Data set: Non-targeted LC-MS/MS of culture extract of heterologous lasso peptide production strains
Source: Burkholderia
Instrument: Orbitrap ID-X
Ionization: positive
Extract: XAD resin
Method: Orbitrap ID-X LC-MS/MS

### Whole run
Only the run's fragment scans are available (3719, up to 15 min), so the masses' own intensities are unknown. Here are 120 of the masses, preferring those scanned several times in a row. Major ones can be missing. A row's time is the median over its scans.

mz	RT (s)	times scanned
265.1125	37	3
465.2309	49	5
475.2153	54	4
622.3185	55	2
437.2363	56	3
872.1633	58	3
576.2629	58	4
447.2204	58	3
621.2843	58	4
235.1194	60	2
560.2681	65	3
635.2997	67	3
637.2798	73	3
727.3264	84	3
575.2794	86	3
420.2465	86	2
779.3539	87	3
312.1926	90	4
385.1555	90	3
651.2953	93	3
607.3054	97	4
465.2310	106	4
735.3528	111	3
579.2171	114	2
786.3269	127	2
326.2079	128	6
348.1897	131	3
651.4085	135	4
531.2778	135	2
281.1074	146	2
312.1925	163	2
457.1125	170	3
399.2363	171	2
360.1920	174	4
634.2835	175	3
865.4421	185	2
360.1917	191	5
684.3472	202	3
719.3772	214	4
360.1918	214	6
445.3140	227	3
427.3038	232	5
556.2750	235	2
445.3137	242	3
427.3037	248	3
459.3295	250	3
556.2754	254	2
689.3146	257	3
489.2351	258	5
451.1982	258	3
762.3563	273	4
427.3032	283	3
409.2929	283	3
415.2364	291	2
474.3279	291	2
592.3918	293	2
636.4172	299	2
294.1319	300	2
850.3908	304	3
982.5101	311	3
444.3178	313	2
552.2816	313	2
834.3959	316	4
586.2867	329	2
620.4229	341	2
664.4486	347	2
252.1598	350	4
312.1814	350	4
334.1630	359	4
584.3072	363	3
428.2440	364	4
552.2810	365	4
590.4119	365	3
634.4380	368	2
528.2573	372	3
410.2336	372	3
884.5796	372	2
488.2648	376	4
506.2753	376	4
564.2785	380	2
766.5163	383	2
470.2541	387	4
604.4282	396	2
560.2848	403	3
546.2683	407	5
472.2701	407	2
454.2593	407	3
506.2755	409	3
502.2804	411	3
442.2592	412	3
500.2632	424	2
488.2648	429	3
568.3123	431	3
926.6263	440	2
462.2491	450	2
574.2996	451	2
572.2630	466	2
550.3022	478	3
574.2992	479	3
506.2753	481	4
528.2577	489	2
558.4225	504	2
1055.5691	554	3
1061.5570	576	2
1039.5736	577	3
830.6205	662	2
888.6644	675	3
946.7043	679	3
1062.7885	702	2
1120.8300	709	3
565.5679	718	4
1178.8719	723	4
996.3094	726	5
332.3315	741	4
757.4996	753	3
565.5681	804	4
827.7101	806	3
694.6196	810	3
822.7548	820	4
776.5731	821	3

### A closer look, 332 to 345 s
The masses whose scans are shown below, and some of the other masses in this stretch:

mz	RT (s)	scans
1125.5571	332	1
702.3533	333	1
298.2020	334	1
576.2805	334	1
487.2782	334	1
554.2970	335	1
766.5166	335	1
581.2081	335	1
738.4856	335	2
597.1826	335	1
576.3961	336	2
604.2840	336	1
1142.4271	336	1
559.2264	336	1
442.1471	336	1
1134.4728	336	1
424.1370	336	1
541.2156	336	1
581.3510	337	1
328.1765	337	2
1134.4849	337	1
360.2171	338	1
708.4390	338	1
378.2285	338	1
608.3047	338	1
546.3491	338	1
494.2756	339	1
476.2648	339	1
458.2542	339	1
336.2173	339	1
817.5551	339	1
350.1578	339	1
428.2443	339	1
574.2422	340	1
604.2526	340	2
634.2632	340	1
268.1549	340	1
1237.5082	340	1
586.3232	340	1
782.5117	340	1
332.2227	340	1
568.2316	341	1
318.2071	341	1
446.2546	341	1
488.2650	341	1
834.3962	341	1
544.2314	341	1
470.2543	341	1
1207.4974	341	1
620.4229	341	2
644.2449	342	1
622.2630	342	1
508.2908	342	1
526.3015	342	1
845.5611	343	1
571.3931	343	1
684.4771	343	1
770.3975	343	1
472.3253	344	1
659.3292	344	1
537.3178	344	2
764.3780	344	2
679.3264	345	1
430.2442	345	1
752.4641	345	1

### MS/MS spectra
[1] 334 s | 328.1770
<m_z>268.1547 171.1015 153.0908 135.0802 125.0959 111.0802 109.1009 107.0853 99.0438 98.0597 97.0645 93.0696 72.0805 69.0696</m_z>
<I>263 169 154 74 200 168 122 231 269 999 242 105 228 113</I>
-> Likely formula C16H25NO6 ([M+H]+, ion C16H26NO6+). Estimated probability 0.80.
Structure candidates for C16H25NO6 [M+H]+, most likely first: CC(=O)OC(C)C=CC(=O)NC1CC(C)C(CC(=O)O)OC1C (in silico) 13% | not listed 87%
Peak formulas, by exact mass: m/z 69.0696 C5H9+ | m/z 72.0805 C4H10N+ | m/z 93.0696 C7H9+ | m/z 97.0645 C6H9O+ | m/z 98.0597 C5H8NO+ | m/z 99.0438 C5H7O2+ | m/z 107.0853 C8H11+ | m/z 109.1009 C8H13+ | m/z 111.0802 C7H11O+ | m/z 125.0959 C8H13O+ | m/z 135.0802 C9H11O+ loss of C7H15NO5 | m/z 153.0908 C9H13O2+ loss of C7H13NO4 | m/z 171.1015 C9H15O3+ loss of C7H11NO3 | m/z 268.1547 C14H22NO4+ loss of C2H4O2

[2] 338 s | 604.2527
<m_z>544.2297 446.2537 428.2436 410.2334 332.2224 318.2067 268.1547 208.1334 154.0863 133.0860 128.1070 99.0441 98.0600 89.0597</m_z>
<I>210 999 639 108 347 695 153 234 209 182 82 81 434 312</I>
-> Tentative composition C27H43NO12P+. Estimated probability 0.51.
Peak formulas, by exact mass: m/z 89.0597 C4H9O2+ | m/z 98.0600 C5H8NO+ | m/z 99.0441 C5H7O2+ | m/z 128.1070 C7H14NO+ | m/z 154.0863 C8H12NO2+ | m/z 208.1334 C12H18NO2+ | m/z 268.1547 C14H22NO4+ | m/z 318.2067 C19H28NO3+ | m/z 332.2224 C20H30NO3+ | m/z 410.2334 C25H32NO4+ | m/z 428.2436 C25H34NO5+ | m/z 446.2537 C25H36NO6+ loss of C2H7O6P | m/z 544.2297 C25H39NO10P+ loss of C2H4O2

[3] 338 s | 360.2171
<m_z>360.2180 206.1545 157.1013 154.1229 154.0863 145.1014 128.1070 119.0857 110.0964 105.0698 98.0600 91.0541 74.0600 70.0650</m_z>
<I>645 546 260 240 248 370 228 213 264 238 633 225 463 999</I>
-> Tentative composition C21H30NO4+. Estimated probability 0.81.
Peak formulas, by exact mass: m/z 70.0650 C4H8N+ | m/z 74.0600 C3H8NO+ | m/z 91.0541 C7H7+ | m/z 98.0600 C5H8NO+ | m/z 105.0698 C8H9+ | m/z 110.0964 C7H12N+ | m/z 119.0857 C9H11+ | m/z 128.1070 C7H14NO+ | m/z 145.1014 C11H13+ | m/z 154.0863 C8H12NO2+ | m/z 154.1229 C9H16NO+ | m/z 157.1013 C12H13+ | m/z 206.1545 C13H20NO+ loss of C8H10O3 | m/z 360.2180 C21H30NO4+ (precursor)

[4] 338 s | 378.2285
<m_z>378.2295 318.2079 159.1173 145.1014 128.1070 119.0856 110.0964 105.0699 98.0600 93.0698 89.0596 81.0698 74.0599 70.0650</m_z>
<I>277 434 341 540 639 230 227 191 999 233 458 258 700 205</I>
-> Ion formula C21H32NO5+; adduct and structure open. Estimated probability 0.99.
Peak formulas, by exact mass: m/z 70.0650 C4H8N+ | m/z 74.0599 C3H8NO+ | m/z 81.0698 C6H9+ | m/z 93.0698 C7H9+ | m/z 98.0600 C5H8NO+ | m/z 105.0699 C8H9+ | m/z 110.0964 C7H12N+ | m/z 119.0856 C9H11+ | m/z 128.1070 C7H14NO+ | m/z 145.1014 C11H13+ | m/z 159.1173 C12H15+ | m/z 318.2079 C19H28NO3+ loss of C2H4O2 | m/z 378.2295 C21H32NO5+ (precursor)

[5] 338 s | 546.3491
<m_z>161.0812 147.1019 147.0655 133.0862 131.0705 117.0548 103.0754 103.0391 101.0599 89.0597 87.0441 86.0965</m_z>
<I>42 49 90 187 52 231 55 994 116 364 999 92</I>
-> Likely formula C24H48O12 ([M+NH4]+, ion C24H52NO12+). Estimated probability 0.99. Class: Carboxylic acids and derivatives.
Peak formulas, by exact mass: m/z 87.0441 C4H7O2+ | m/z 89.0597 C4H9O2+ | m/z 101.0599 C5H9O2+ | m/z 103.0391 C4H7O3+ | m/z 103.0754 C5H11O2+ | m/z 117.0548 C5H9O3+ | m/z 131.0705 C6H11O3+ | m/z 147.0655 C6H11O4+ | m/z 147.1019 C7H15O3+ | m/z 161.0812 C7H13O4+

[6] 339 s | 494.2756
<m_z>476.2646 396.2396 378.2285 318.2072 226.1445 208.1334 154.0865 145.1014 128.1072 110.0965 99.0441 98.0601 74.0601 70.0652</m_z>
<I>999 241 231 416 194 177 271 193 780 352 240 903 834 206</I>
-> Ion formula C26H40NO8+; adduct and structure open. Estimated probability 1.00.
Peak formulas, by exact mass: m/z 70.0652 C4H8N+ | m/z 74.0601 C3H8NO+ | m/z 98.0601 C5H8NO+ | m/z 99.0441 C5H7O2+ | m/z 110.0965 C7H12N+ | m/z 128.1072 C7H14NO+ | m/z 145.1014 C11H13+ | m/z 154.0865 C8H12NO2+ | m/z 208.1334 C12H18NO2+ | m/z 226.1445 C12H20NO3+ | m/z 318.2072 C19H28NO3+ loss of C7H12O5 | m/z 378.2285 C21H32NO5+ loss of C5H8O3 | m/z 396.2396 C21H34NO6+ loss of C5H6O2 | m/z 476.2646 C26H38NO7+ loss of H2O

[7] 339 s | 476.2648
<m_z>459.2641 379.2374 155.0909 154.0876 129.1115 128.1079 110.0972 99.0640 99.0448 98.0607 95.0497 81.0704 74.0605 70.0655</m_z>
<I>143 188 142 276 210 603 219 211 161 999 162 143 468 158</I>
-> Ion formula C26H38NO7+; adduct and structure open. Estimated probability 0.98.
Peak formulas, by exact mass: m/z 70.0655 C4H8N+ | m/z 74.0605 C3H8NO+ | m/z 81.0704 C6H9+ | m/z 95.0497 C6H7O+ | m/z 98.0607 C5H8NO+ | m/z 99.0448 C5H7O2+ | m/z 110.0972 C7H12N+ | m/z 128.1079 C7H14NO+

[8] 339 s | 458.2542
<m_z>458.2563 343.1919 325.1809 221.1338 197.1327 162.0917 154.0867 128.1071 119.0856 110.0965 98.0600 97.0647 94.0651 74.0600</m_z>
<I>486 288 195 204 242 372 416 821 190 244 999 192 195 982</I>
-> Tentative composition C26H36NO6+. Estimated probability 0.58.
Peak formulas, by exact mass: m/z 74.0600 C3H8NO+ | m/z 94.0651 C6H8N+ | m/z 97.0647 C6H9O+ | m/z 98.0600 C5H8NO+ | m/z 110.0965 C7H12N+ | m/z 119.0856 C9H11+ | m/z 128.1071 C7H14NO+ | m/z 154.0867 C8H12NO2+ | m/z 162.0917 C10H12NO+ | m/z 197.1327 C15H17+ | m/z 325.1809 C21H25O3+ loss of C5H11NO3 | m/z 343.1919 C21H27O4+ loss of C5H9NO2 | m/z 458.2563 C26H36NO6+ (precursor)

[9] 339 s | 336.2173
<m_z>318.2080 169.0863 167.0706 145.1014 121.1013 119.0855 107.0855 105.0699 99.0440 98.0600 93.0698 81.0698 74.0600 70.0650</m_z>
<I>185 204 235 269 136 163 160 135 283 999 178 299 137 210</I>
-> Likely formula C19H29NO4 ([M+H]+, ion C19H30NO4+). Estimated probability 0.73.
Peak formulas, by exact mass: m/z 70.0650 C4H8N+ | m/z 74.0600 C3H8NO+ | m/z 81.0698 C6H9+ | m/z 93.0698 C7H9+ | m/z 98.0600 C5H8NO+ | m/z 99.0440 C5H7O2+ | m/z 105.0699 C8H9+ | m/z 107.0855 C8H11+ | m/z 119.0855 C9H11+ | m/z 121.1013 C9H13+ | m/z 145.1014 C11H13+ loss of C8H17NO4 | m/z 167.0706 C9H11O3+ loss of C10H19NO | m/z 169.0863 C9H13O3+ loss of C10H17NO | m/z 318.2080 C19H28NO3+ loss of H2O

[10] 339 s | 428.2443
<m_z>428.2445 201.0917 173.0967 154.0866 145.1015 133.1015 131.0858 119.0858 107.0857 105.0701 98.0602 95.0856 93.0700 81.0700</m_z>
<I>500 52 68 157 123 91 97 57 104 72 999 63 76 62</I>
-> Tentative composition C25H34NO5+. Estimated probability 0.82.
Peak formulas, by exact mass: m/z 81.0700 C6H9+ | m/z 93.0700 C7H9+ | m/z 95.0856 C7H11+ | m/z 98.0602 C5H8NO+ | m/z 105.0701 C8H9+ | m/z 107.0857 C8H11+ | m/z 119.0858 C9H11+ | m/z 131.0858 C10H11+ | m/z 145.1015 C11H13+ | m/z 154.0866 C8H12NO2+ | m/z 173.0967 C12H13O+ | m/z 201.0917 C13H13O2+ | m/z 428.2445 C25H34NO5+ (precursor)

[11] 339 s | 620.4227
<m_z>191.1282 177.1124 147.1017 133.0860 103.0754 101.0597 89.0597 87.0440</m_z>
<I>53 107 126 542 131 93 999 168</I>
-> Likely formula C28H58O13 ([M+NH4]+, ion C28H62NO13+). Estimated probability 0.97. Class: Organooxygen compounds.
Peak formulas, by exact mass: m/z 87.0440 C4H7O2+ | m/z 89.0597 C4H9O2+ | m/z 101.0597 C5H9O2+ | m/z 103.0754 C5H11O2+ | m/z 147.1017 C7H15O3+ | m/z 177.1124 C8H17O4+ | m/z 191.1282 C9H19O4+

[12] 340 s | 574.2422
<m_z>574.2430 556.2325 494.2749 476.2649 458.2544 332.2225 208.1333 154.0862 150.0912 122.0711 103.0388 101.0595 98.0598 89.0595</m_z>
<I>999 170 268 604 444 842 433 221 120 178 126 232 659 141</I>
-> Losses from the precursor: H2O to 556.2325, HPO3 to 494.2749, H3PO4 to 476.2649. Fragments with one fitting formula: 154.0862 C8H12NO2+, 150.0912 C9H12NO+, 122.0711 C6H8N3+, 103.0388 C4H7O3+, 89.0595 C4H9O2+. Commonly read as 89.0595 (polyethylene glycol unit), though other structures fit.

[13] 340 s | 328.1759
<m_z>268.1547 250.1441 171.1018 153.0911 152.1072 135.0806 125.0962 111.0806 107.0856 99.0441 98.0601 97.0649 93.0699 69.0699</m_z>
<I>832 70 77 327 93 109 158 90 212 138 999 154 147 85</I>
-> Likely formula C16H25NO6 ([M+H]+, ion C16H26NO6+). Estimated probability 0.82.
Structure candidates for C16H25NO6 [M+H]+, most likely first: CC(=O)OC(C)C=CC(=O)NC1CC(C)C(CC(=O)O)OC1C (in silico) 13% | not listed 87%
Peak formulas, by exact mass: m/z 69.0699 C5H9+ | m/z 93.0699 C7H9+ | m/z 97.0649 C6H9O+ | m/z 98.0601 C5H8NO+ | m/z 99.0441 C5H7O2+ | m/z 107.0856 C8H11+ | m/z 111.0806 C7H11O+ | m/z 125.0962 C8H13O+ | m/z 135.0806 C9H11O+ loss of C7H15NO5 | m/z 152.1072 C9H14NO+ loss of C7H12O5 | m/z 153.0911 C9H13O2+ loss of C7H13NO4 | m/z 171.1018 C9H15O3+ loss of C7H11NO3 | m/z 250.1441 C14H20NO3+ loss of C2H6O3 | m/z 268.1547 C14H22NO4+ loss of C2H4O2

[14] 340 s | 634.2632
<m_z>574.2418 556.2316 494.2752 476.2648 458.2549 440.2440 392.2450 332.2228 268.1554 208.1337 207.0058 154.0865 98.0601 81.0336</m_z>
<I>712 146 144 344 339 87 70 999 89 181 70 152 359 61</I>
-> Losses from the precursor: C2H4O2 to 574.2418. Fragments with one fitting formula: 154.0865 C8H12NO2+, 98.0601 C5H8NO+, 81.0336 C5H5O+. Ranked ion formulas (unconfirmed): C28H45NO13P+, score 0.27.

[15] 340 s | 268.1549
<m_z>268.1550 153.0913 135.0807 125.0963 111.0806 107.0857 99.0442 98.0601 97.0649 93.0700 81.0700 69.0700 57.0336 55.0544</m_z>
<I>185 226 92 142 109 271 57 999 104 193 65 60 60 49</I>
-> Ion formula C14H22NO4+; adduct and structure open. Possibly formed in the source. Estimated probability 0.96.
Peak formulas, by exact mass: m/z 55.0544 C4H7+ | m/z 57.0336 C3H5O+ | m/z 69.0700 C5H9+ loss of C9H13NO4 | m/z 81.0700 C6H9+ loss of C8H13NO4 | m/z 93.0700 C7H9+ loss of C7H13NO4 | m/z 97.0649 C6H9O+ loss of C8H13NO3 | m/z 98.0601 C5H8NO+ loss of C9H14O3 | m/z 99.0442 C5H7O2+ loss of C9H15NO2 | m/z 107.0857 C8H11+ loss of C6H11NO4 | m/z 111.0806 C7H11O+ loss of C7H11NO3 | m/z 125.0963 C8H13O+ loss of C6H9NO3 | m/z 135.0807 C9H11O+ loss of C5H11NO3 | m/z 153.0913 C9H13O2+ loss of C5H9NO2 | m/z 268.1550 C14H22NO4+ (precursor)

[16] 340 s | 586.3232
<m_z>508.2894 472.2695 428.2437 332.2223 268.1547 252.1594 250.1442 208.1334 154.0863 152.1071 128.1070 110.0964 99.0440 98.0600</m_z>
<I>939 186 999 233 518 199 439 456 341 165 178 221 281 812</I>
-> Tentative composition C29H48NO11+. Estimated probability 0.57.
Peak formulas, by exact mass: m/z 98.0600 C5H8NO+ | m/z 99.0440 C5H7O2+ | m/z 110.0964 C7H12N+ | m/z 128.1070 C7H14NO+ | m/z 152.1071 C9H14NO+ | m/z 154.0863 C8H12NO2+ | m/z 208.1334 C12H18NO2+ | m/z 250.1442 C14H20NO3+ | m/z 252.1594 C14H22NO3+ | m/z 268.1547 C14H22NO4+ | m/z 332.2223 C20H30NO3+ | m/z 472.2695 C27H38NO6+ | m/z 508.2894 C27H42NO8+ loss of C2H6O3

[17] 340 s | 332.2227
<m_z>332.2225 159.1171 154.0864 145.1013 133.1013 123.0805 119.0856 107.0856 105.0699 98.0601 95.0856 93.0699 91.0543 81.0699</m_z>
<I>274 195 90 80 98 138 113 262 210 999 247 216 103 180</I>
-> Ion formula C20H30NO3+; adduct and structure open. Estimated probability 1.00.
Peak formulas, by exact mass: m/z 81.0699 C6H9+ | m/z 91.0543 C7H7+ | m/z 93.0699 C7H9+ | m/z 95.0856 C7H11+ | m/z 98.0601 C5H8NO+ | m/z 105.0699 C8H9+ | m/z 107.0856 C8H11+ | m/z 119.0856 C9H11+ | m/z 123.0805 C8H11O+ | m/z 145.1013 C11H13+ loss of C9H17NO3 | m/z 154.0864 C8H12NO2+ loss of C12H18O | m/z 159.1171 C12H15+ loss of C8H15NO3 | m/z 332.2225 C20H30NO3+ (precursor)

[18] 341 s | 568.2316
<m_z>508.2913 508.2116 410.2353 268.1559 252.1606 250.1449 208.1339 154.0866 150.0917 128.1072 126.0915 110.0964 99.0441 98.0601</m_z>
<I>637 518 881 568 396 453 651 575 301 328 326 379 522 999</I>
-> Fragments with one fitting formula: 154.0866 C8H12NO2+, 150.0917 C9H12NO+, 128.1072 C7H14NO+, 126.0915 C7H12NO+, 110.0964 C7H12N+, 99.0441 C5H7O2+, 98.0601 C5H8NO+.

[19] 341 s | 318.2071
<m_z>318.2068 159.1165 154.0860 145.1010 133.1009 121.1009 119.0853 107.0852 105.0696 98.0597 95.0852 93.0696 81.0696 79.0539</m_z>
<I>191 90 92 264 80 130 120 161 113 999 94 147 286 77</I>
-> Comes out with scan 9, and the two masses fit one molecule, C19H29NO4, as [M+H]+ there and [M+H-H2O]+ here. That would make the ion C19H28NO3+.
Peak formulas, by exact mass: m/z 79.0539 C6H7+ | m/z 81.0696 C6H9+ | m/z 93.0696 C7H9+ | m/z 95.0852 C7H11+ | m/z 98.0597 C5H8NO+ | m/z 105.0696 C8H9+ | m/z 107.0852 C8H11+ | m/z 119.0853 C9H11+ loss of C10H17NO3 | m/z 121.1009 C9H13+ loss of C10H15NO3 | m/z 145.1010 C11H13+ loss of C8H15NO3 | m/z 154.0860 C8H12NO2+ loss of C11H16O | m/z 159.1165 C12H15+ loss of C7H13NO3 | m/z 318.2068 C19H28NO3+ (precursor)

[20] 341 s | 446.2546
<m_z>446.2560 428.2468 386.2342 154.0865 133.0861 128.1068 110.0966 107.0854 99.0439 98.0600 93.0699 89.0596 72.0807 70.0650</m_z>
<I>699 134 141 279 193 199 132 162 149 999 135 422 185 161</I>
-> Ion formula C25H36NO6+; adduct and structure open. Estimated probability 0.99.
Peak formulas, by exact mass: m/z 70.0650 C4H8N+ | m/z 72.0807 C4H10N+ | m/z 93.0699 C7H9+ | m/z 98.0600 C5H8NO+ | m/z 99.0439 C5H7O2+ | m/z 107.0854 C8H11+ | m/z 110.0966 C7H12N+ | m/z 128.1068 C7H14NO+ | m/z 154.0865 C8H12NO2+ | m/z 386.2342 C23H32NO4+ loss of C2H4O2 | m/z 446.2560 C25H36NO6+ (precursor)

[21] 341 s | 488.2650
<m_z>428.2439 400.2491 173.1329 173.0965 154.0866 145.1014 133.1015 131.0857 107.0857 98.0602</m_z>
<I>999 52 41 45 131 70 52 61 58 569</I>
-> Likely formula C27H37NO7 ([M+H]+, ion C27H38NO7+). Estimated probability 0.75.
Peak formulas, by exact mass: m/z 98.0602 C5H8NO+ | m/z 107.0857 C8H11+ | m/z 131.0857 C10H11+ | m/z 145.1014 C11H13+ | m/z 154.0866 C8H12NO2+ | m/z 173.0965 C12H13O+ | m/z 173.1329 C13H17+ | m/z 400.2491 C24H34NO4+ loss of C3H4O3 | m/z 428.2439 C25H34NO5+ loss of C2H4O2

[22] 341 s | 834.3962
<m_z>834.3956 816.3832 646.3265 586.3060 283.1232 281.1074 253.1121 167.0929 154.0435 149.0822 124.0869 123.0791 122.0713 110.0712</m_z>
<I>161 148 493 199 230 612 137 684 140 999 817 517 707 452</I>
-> Losses from the precursor: H2O to 816.3832. Fragments with one fitting formula: 167.0929 C7H11N4O+, 149.0822 C7H9N4+, 124.0869 C6H10N3+, 122.0713 C6H8N3+, 110.0712 C5H8N3+. Commonly read as 110.0712 (histidine immonium), though other structures fit.

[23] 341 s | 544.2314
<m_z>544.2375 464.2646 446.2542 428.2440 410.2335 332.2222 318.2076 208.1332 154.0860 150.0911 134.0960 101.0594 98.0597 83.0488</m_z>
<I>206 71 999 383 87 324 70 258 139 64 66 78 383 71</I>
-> Losses from the precursor: H3PO4 to 446.2542. Fragments with one fitting formula: 134.0960 C9H12N+.

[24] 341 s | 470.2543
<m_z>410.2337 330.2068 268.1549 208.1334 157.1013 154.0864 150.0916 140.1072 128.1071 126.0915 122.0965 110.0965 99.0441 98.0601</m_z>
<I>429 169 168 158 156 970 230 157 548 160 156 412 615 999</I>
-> Ion formula C27H36NO6+; adduct and structure open. Estimated probability 0.99.
Peak formulas, by exact mass: m/z 98.0601 C5H8NO+ | m/z 99.0441 C5H7O2+ | m/z 110.0965 C7H12N+ | m/z 122.0965 C8H12N+ | m/z 126.0915 C7H12NO+ | m/z 128.1071 C7H14NO+ | m/z 140.1072 C8H14NO+ | m/z 150.0916 C9H12NO+ | m/z 154.0864 C8H12NO2+ | m/z 157.1013 C12H13+ | m/z 208.1334 C12H18NO2+ | m/z 268.1549 C14H22NO4+ | m/z 330.2068 C20H28NO3+ loss of C7H8O3 | m/z 410.2337 C25H32NO4+ loss of C2H4O2

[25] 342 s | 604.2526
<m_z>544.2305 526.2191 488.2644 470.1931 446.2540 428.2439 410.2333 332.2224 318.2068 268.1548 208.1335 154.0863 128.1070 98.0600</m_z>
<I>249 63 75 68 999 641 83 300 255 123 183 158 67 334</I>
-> Tentative composition C27H43NO12P+. Estimated probability 0.51.
Peak formulas, by exact mass: m/z 98.0600 C5H8NO+ | m/z 128.1070 C7H14NO+ | m/z 154.0863 C8H12NO2+ | m/z 208.1335 C12H18NO2+ | m/z 268.1548 C14H22NO4+ | m/z 318.2068 C19H28NO3+ | m/z 332.2224 C20H30NO3+ | m/z 410.2333 C25H32NO4+ | m/z 428.2439 C25H34NO5+ | m/z 446.2540 C25H36NO6+ loss of C2H7O6P | m/z 470.1931 C22H33NO8P+ loss of C5H10O4 | m/z 526.2191 C25H37NO9P+ loss of C2H6O3 | m/z 544.2305 C25H39NO10P+ loss of C2H4O2

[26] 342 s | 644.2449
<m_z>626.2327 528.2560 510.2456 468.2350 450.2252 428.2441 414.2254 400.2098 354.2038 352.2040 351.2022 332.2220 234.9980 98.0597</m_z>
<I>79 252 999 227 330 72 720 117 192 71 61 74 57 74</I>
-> Likely formula C27H44NO13P ([M+Na]+, ion C27H44NNaO13P+). This ion alone may not settle the call. Estimated probability 0.71.
Peak formulas, by exact mass: m/z 98.0597 C5H8NO+ | m/z 234.9980 C5H9NaO7P+ | m/z 332.2220 C20H30NO3+ | m/z 351.2022 C16H31O8+ | m/z 428.2441 C25H34NO5+ | m/z 626.2327 C27H42NNaO12P+ loss of H2O

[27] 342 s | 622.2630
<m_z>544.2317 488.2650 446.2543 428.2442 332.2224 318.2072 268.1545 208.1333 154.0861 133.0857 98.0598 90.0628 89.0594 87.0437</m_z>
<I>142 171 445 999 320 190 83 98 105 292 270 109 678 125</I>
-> Appears at about the same time as scan 26, and together they fit one molecule, C27H44NO13P, as [M+Na]+ there and [M+H]+ here. So this ion is probably C27H45NO13P+.
Peak formulas, by exact mass: m/z 87.0437 C4H7O2+ | m/z 89.0594 C4H9O2+ | m/z 98.0598 C5H8NO+ | m/z 154.0861 C8H12NO2+ | m/z 208.1333 C12H18NO2+ | m/z 268.1545 C14H22NO4+ | m/z 318.2072 C19H28NO3+ | m/z 332.2224 C20H30NO3+ | m/z 428.2442 C25H34NO5+ | m/z 446.2543 C25H36NO6+ | m/z 544.2317 C25H39NO10P+ loss of C2H6O3

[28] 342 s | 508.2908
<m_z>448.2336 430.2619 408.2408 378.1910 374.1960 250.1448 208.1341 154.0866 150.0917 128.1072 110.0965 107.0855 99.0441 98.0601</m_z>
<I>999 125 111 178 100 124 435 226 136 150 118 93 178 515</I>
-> Likely CC(=O)OC(C)C=CC(=O)NC1CC(C)C(CC=C(C)C=CC2OC(C)(O)CC3(CO3)C2O)OC1C or a close isomer (C27H41NO8, [M+H]+). Estimated probability 0.81.
Structure candidates, most likely first: CC(=O)OC(C)C=CC(=O)NC1CC(C)C(CC=C(C)C=CC2OC(C)(O)CC3(CO3)C2O)OC1C as [M+H]+ 50% | CC(C=CC1OC(C)(C)CC2(CO2)C1O)=CCC1OCC(NC(=O)C=CC(C)OC(=O)C(C)C)CO1 as [M+H]+ 4% | Spliceostatin H, CC(=O)OC(C)C=CC(=O)NC1CC(C)C(CC=C(C)C=CC2OC(C)(O)CC(O)(CO)C2O)OC1C as [M+H-H2O]+ 3% | COC(=O)CC1CC2(CO2)C(O)C(C=CC(C)=CCC2OC(C)C(NC(=O)C=CC(C)O)CC2C)O1 as [M+H]+ 3% | not listed 40%
Peak formulas, by exact mass: m/z 98.0601 C5H8NO+ | m/z 99.0441 C5H7O2+ | m/z 107.0855 C8H11+ | m/z 110.0965 C7H12N+ | m/z 128.1072 C7H14NO+ | m/z 150.0917 C9H12NO+ | m/z 154.0866 C8H12NO2+ | m/z 208.1341 C12H18NO2+ | m/z 250.1448 C14H20NO3+ | m/z 374.1960 C21H28NO5+ loss of C6H14O3 | m/z 378.1910 C20H28NO6+ loss of C7H14O2 | m/z 448.2336 C24H34NO7+ loss of C3H8O

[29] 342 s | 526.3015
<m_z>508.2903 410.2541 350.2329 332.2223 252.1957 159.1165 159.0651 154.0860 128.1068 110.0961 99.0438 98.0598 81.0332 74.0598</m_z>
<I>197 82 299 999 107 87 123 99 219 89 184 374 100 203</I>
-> Ion formula C27H44NO9+; adduct and structure open. Estimated probability 1.00.
Peak formulas, by exact mass: m/z 74.0598 C3H8NO+ | m/z 81.0332 C5H5O+ | m/z 98.0598 C5H8NO+ | m/z 99.0438 C5H7O2+ | m/z 110.0961 C7H12N+ | m/z 128.1068 C7H14NO+ | m/z 154.0860 C8H12NO2+ | m/z 159.0651 C7H11O4+ | m/z 159.1165 C12H15+ | m/z 252.1957 C15H26NO2+ | m/z 332.2223 C20H30NO3+ loss of C7H14O6 | m/z 350.2329 C20H32NO4+ loss of C7H12O5 | m/z 410.2541 C22H36NO6+ loss of C5H8O3 | m/z 508.2903 C27H42NO8+ loss of H2O

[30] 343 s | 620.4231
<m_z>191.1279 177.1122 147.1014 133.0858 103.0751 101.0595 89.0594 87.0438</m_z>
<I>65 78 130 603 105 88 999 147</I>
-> Likely formula C28H58O13 ([M+NH4]+, ion C28H62NO13+). Estimated probability 0.97. Class: Organooxygen compounds.
Peak formulas, by exact mass: m/z 87.0438 C4H7O2+ | m/z 89.0594 C4H9O2+ | m/z 101.0595 C5H9O2+ | m/z 103.0751 C5H11O2+ | m/z 147.1014 C7H15O3+ | m/z 177.1122 C8H17O4+ | m/z 191.1279 C9H19O4+

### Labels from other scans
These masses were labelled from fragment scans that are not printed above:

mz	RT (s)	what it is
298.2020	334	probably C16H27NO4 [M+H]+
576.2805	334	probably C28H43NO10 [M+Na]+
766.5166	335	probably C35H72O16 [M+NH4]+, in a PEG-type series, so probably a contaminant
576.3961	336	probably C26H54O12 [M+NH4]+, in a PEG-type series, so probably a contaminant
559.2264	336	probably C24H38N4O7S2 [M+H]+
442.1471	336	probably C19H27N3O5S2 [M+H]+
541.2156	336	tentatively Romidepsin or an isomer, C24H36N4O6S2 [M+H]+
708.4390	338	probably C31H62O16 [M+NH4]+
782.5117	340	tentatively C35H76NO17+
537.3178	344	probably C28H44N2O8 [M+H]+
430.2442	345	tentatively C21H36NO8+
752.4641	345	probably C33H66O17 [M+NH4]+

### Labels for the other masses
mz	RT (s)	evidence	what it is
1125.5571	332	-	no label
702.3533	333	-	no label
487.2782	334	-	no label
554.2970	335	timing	probably [M+H]+ of the molecule that gives 576.2805 (C28H43NO10)
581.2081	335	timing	probably [M+Na]+ of the molecule that gives 559.2264 (C24H38N4O7S2)
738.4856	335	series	likely a PEG-type polymer or detergent, in a series with steps of C2H4O
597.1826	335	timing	probably [M+K]+ of the molecule that gives 559.2264 (C24H38N4O7S2)
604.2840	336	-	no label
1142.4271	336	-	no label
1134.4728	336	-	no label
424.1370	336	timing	probably [M+H-H2O]+ of the molecule that gives 442.1471 (C19H27N3O5S2)
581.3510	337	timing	probably [M+Na]+ of the molecule that gives 576.3961 (C26H54O12), in a PEG-type series, so probably a contaminant
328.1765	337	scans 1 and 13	probably C16H25NO6 [M+H]+
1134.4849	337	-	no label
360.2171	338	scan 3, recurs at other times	tentatively C21H30NO4+ (perhaps background, or a peak's tail)
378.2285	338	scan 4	C21H32NO5+
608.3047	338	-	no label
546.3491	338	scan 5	probably C24H48O12 [M+NH4]+
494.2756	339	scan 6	C26H40NO8+
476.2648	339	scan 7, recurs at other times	C26H38NO7+ (perhaps background, or a peak's tail)
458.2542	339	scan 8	tentatively C26H36NO6+
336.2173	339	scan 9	probably C19H29NO4 [M+H]+
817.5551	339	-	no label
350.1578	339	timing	probably [M+Na]+ of the molecule that gives 328.1765 (C16H25NO6)
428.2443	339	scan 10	tentatively C25H34NO5+
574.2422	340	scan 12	no label
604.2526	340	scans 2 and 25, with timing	probably [M+H-H2O]+ of the molecule that gives 622.2630 (C27H44NO13P)
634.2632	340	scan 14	no label
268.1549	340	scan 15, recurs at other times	C14H22NO4+ (perhaps background, or a peak's tail)
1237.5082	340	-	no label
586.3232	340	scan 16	tentatively C29H48NO11+
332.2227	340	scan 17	C20H30NO3+
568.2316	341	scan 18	no label
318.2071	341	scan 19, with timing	probably [M+H-H2O]+ of the molecule that gives 336.2173 (C19H29NO4)
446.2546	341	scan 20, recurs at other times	C25H36NO6+ (perhaps background, or a peak's tail)
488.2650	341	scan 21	probably C27H37NO7 [M+H]+
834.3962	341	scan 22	no label
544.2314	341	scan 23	no label
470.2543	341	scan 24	C27H36NO6+
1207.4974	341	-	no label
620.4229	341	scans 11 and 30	probably C28H58O13 [M+NH4]+, in a PEG-type series, so probably a contaminant
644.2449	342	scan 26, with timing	probably [M+Na]+ of the molecule that gives 622.2630 (C27H44NO13P)
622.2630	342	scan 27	probably C27H44NO13P [M+H]+
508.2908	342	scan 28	likely CC(=O)OC(C)C=CC(=O)NC1CC(C)C(CC=C(C)C=CC2OC(C)(O)CC3(CO3)C2O)OC1C or an isomer, C27H41NO8 [M+H]+
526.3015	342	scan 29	C27H44NO9+
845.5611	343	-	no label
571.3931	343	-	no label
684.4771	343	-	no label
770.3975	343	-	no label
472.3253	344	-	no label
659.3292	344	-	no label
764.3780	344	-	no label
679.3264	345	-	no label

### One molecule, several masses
- At 334 s, 2 masses probably come from one molecule, C28H43NO10: 576.2805 [M+Na]+ and 554.2970 [M+H]+.
- At 336 s, 2 masses probably come from one molecule, C26H54O12, in a PEG-type series, so probably a contaminant: 576.3961 [M+NH4]+ and 581.3510 [M+Na]+.
- At 336 s, 3 masses probably come from one molecule, C24H38N4O7S2: 559.2264 [M+H]+, 581.2081 [M+Na]+ and 597.1826 [M+K]+.
- At 336 s, 2 masses probably come from one molecule, C19H27N3O5S2: 442.1471 [M+H]+ and 424.1370 [M+H-H2O]+.
- At 337 s, 2 masses probably come from one molecule, C16H25NO6: 328.1765 [M+H]+ and 350.1578 [M+Na]+.
- At 339 s, 2 masses probably come from one molecule, C19H29NO4: 336.2173 [M+H]+ and 318.2071 [M+H-H2O]+.
- At 342 s, 3 masses probably come from one molecule, C27H44NO13P: 622.2630 [M+H]+, 644.2449 [M+Na]+ and 604.2526 [M+H-H2O]+.